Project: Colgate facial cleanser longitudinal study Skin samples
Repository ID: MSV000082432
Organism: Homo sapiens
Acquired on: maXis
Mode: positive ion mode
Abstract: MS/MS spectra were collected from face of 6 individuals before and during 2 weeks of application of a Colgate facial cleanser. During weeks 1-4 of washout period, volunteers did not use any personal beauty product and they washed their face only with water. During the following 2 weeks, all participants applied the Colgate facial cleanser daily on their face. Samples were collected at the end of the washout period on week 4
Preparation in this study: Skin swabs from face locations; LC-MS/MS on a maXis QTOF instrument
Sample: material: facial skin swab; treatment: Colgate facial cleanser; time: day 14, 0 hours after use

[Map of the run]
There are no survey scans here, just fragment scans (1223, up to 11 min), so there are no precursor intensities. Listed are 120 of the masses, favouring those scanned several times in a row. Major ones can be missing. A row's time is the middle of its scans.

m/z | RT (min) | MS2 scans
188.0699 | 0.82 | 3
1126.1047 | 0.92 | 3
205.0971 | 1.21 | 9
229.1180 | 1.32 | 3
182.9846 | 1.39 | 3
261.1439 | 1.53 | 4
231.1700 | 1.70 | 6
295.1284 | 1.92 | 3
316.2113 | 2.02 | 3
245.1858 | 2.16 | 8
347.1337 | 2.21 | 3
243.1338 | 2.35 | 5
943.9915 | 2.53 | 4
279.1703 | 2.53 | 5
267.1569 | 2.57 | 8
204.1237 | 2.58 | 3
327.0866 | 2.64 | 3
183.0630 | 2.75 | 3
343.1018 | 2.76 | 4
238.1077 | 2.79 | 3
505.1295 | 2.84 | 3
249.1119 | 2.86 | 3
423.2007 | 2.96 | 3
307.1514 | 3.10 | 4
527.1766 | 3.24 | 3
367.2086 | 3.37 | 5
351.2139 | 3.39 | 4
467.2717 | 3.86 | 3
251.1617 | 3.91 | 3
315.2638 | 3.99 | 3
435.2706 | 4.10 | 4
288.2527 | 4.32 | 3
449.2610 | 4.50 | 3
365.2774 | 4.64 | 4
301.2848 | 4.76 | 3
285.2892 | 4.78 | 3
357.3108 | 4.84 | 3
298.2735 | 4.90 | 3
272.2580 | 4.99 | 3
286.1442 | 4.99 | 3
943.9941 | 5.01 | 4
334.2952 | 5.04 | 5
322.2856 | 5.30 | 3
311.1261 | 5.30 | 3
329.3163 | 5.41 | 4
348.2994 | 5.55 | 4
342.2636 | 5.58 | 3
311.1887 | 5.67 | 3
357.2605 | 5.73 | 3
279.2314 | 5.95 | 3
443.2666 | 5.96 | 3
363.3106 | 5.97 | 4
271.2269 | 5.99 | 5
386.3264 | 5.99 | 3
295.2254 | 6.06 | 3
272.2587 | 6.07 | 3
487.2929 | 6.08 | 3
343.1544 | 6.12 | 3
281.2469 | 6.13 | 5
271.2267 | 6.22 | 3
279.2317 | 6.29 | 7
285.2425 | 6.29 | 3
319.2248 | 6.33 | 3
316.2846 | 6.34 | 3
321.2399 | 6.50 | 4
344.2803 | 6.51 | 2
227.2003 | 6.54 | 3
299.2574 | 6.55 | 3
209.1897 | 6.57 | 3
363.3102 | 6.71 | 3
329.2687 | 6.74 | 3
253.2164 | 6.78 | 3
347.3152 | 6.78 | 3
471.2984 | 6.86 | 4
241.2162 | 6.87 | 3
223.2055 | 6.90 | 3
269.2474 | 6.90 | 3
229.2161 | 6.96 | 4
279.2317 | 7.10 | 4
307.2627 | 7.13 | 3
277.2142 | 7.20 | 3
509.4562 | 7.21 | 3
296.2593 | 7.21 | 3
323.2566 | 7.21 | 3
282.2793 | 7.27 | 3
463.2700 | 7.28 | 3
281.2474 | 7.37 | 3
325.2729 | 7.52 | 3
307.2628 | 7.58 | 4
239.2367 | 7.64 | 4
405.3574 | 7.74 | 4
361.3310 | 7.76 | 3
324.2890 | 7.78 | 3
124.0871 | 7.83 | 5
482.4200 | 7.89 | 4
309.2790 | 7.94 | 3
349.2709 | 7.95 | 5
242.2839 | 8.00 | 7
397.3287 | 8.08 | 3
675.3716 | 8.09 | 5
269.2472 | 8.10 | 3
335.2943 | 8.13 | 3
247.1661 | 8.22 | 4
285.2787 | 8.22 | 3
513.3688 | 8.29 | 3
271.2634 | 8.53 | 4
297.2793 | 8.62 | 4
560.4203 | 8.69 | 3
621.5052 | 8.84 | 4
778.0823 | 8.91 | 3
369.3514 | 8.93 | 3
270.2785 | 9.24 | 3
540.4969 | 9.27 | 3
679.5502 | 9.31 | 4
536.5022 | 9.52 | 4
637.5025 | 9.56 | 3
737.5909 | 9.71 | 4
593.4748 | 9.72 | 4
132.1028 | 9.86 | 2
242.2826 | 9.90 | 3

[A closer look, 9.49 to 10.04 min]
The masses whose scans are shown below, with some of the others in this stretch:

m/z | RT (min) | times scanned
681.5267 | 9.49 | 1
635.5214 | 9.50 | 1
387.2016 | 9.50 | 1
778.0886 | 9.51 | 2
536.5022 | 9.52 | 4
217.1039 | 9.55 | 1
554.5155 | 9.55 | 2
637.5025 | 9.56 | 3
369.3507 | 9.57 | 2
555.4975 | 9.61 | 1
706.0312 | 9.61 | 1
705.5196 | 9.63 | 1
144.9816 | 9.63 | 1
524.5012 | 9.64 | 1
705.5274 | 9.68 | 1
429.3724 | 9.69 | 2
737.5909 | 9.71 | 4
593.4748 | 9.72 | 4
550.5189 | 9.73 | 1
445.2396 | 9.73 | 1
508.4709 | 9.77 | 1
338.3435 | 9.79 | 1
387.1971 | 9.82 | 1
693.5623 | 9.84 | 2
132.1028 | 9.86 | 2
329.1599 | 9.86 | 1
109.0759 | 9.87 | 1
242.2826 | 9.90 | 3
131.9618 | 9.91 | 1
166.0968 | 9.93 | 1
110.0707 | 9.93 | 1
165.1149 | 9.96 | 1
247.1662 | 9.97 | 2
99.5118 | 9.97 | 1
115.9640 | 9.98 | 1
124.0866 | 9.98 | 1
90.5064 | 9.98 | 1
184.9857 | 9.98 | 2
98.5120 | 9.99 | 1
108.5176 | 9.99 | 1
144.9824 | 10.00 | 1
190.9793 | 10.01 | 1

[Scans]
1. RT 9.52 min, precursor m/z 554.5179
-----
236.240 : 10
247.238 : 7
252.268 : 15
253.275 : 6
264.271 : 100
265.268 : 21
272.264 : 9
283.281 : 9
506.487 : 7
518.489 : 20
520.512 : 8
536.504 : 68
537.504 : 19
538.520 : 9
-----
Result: Composition C34H68NO4+; not identified further. A better scan would help confirm this.

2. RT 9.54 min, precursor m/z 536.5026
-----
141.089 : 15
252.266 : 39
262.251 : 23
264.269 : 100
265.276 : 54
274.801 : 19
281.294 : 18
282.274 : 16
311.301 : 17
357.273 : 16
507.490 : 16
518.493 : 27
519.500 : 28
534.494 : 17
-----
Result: Likely the lipid Cer 34:2;O2 (C34H65NO3, [M+H]+).
Assigned peaks:
- 518.493 C34H64NO2+ (H2O lost)
- 264.269 C18H34N+
- 262.251 C18H32N+
- 252.266 C17H34N+

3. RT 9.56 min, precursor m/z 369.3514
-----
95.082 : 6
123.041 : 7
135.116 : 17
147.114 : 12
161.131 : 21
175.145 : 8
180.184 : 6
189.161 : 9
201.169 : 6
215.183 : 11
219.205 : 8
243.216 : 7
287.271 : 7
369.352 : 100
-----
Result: Composition C27H45+; not identified further.

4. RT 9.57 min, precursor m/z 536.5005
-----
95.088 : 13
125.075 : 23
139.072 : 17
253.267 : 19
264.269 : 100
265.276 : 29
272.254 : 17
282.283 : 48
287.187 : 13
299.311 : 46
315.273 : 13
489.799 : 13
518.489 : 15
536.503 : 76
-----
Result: Likely the lipid Cer 34:2;O2 (C34H65NO3, [M+H]+). Much of the strong signal is not assigned to this ion.

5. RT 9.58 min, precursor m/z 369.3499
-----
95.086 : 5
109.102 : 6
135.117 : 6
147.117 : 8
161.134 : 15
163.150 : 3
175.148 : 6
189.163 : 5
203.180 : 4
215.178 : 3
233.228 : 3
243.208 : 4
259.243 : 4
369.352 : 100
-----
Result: Composition C27H45+; not identified further. Class: Steroids and steroid derivatives.
Assigned peaks:
- 369.352 precursor
- 259.243 C19H31+
- 233.228 C17H29+
- 215.178 C16H23+
- 203.180 C15H23+
- 189.163 C14H21+
- 175.148 C13H19+
- 147.117 C11H15+
- 135.117 C10H15+
- 109.102 C8H13+
- 95.086 C7H11+

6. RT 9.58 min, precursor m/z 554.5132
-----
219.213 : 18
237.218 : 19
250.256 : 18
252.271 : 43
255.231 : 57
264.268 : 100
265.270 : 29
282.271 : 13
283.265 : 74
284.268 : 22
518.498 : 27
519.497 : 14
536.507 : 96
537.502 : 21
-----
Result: C34H68NO4+; most likely C34H67NO4 as [M+H]+. No structure assigned. A better scan would help confirm this.
Assigned peaks:
- 536.507 C34H66NO3+ (H2O lost)
- 283.265 C18H35O2+
- 264.268 C18H34N+
- 255.231 C16H31O2+

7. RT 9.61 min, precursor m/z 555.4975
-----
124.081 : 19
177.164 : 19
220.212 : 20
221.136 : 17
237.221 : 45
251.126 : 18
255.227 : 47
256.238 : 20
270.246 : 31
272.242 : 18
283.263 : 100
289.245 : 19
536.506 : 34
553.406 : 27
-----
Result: Ion formula probably C34H67O5+. Much of the strong signal is not assigned to this ion.

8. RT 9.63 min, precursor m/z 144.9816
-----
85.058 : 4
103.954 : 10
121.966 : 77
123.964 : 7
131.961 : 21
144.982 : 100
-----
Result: Likely inorganic or metal-containing ion.

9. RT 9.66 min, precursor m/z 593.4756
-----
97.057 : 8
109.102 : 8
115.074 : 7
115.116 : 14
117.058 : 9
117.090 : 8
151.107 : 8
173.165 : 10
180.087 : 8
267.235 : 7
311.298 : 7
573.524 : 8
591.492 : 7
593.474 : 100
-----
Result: Small ions: 109.102 C8H13+.

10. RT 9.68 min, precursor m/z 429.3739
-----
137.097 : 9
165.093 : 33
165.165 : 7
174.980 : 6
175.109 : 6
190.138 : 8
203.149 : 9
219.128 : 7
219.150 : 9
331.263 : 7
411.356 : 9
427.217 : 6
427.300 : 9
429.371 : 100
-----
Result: Composition C29H49O2+; not identified further. A better scan would help confirm this.

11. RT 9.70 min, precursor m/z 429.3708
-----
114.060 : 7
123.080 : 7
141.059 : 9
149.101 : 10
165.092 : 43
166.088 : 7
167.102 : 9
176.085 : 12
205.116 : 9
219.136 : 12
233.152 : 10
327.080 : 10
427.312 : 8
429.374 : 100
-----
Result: Ion formula probably C29H49O2+.

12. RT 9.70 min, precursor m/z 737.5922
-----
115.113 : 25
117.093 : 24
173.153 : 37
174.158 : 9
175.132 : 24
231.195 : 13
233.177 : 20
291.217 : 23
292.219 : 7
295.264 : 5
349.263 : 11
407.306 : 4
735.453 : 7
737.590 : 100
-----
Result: Small ions: 115.113 C7H15O+.

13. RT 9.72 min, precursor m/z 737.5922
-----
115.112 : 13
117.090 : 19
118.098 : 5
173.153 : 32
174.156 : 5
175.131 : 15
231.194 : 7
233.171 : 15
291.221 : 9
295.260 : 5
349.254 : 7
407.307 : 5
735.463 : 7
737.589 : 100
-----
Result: Small ions: 118.098 C4H12N3O+, 115.112 C7H15O+.

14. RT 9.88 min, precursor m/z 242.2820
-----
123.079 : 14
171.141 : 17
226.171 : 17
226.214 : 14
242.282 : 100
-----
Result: Ion formula probably C16H36N+. A better scan would help confirm this.

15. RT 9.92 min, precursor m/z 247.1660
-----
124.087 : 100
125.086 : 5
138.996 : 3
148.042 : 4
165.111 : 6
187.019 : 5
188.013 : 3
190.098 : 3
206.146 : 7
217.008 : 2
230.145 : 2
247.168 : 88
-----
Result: Composition C12H19N6+; not identified further. A better scan would help confirm this.
Assigned peaks:
- 247.168 precursor
- 124.087 C6H10N3+

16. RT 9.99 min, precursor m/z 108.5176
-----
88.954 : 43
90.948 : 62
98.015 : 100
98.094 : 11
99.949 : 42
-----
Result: Likely inorganic or metal-containing ion. A better scan would help confirm this.

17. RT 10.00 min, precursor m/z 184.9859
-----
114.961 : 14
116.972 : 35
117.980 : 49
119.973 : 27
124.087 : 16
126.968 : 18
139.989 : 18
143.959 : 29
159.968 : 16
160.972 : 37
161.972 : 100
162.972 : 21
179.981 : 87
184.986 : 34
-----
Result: Likely inorganic or metal-containing ion.

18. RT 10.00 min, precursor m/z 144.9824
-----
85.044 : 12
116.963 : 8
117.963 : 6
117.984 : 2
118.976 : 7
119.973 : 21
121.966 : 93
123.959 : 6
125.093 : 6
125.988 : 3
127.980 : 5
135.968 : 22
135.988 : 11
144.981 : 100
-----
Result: Likely inorganic or metal-containing ion.

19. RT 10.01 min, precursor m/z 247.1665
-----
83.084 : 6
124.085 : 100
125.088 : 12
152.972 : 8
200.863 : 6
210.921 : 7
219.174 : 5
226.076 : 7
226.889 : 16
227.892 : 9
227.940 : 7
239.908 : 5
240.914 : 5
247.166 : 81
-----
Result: Composition C12H19N6+; not identified further. A better scan would help confirm this.
Assigned peaks:
- 247.166 precursor
- 124.085 C6H10N3+

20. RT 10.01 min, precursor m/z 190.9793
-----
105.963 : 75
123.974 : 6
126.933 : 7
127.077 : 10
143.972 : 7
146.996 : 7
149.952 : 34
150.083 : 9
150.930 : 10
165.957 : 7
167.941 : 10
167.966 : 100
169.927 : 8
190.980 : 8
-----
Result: Likely inorganic or metal-containing ion.

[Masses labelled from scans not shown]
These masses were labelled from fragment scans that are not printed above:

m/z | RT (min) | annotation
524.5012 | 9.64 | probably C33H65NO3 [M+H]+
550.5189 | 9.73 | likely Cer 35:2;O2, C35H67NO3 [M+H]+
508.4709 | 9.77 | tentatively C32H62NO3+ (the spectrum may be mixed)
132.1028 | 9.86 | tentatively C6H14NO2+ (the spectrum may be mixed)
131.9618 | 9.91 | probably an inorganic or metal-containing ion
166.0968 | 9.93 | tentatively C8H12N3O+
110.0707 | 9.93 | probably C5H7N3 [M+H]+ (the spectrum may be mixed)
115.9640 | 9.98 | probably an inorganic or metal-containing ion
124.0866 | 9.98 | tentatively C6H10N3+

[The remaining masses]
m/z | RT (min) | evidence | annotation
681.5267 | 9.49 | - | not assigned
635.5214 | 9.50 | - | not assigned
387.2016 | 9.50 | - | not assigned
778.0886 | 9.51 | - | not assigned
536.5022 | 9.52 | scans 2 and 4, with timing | likely Cer 34:2;O2, C34H65NO3 [M+H]+, though it may just be [M+H-H2O]+ of the molecule that gives 554.5155 (C34H67NO4)
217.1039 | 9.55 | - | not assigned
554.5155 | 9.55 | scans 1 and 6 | probably C34H67NO4 [M+H]+
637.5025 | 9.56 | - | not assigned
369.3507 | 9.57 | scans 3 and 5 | probably C27H45+
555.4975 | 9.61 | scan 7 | tentatively C34H67O5+ (the spectrum may be mixed)
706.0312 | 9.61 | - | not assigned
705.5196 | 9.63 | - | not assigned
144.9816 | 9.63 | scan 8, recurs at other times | probably an inorganic or metal-containing ion (perhaps background, or a peak's tail)
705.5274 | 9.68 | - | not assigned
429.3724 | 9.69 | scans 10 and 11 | probably C29H49O2+
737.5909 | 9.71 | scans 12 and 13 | not assigned
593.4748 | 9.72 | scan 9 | not assigned
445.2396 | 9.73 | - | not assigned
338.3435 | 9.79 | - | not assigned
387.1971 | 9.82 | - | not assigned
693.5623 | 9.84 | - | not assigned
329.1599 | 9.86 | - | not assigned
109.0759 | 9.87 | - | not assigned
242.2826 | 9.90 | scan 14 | tentatively C16H36N+
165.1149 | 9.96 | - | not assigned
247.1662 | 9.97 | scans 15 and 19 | probably C12H19N6+
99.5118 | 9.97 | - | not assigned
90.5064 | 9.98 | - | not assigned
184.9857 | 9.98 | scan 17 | probably an inorganic or metal-containing ion
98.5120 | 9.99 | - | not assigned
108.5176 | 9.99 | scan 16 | probably an inorganic or metal-containing ion
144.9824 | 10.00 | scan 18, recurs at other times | probably an inorganic or metal-containing ion (perhaps background, or a peak's tail)
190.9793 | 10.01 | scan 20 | probably an inorganic or metal-containing ion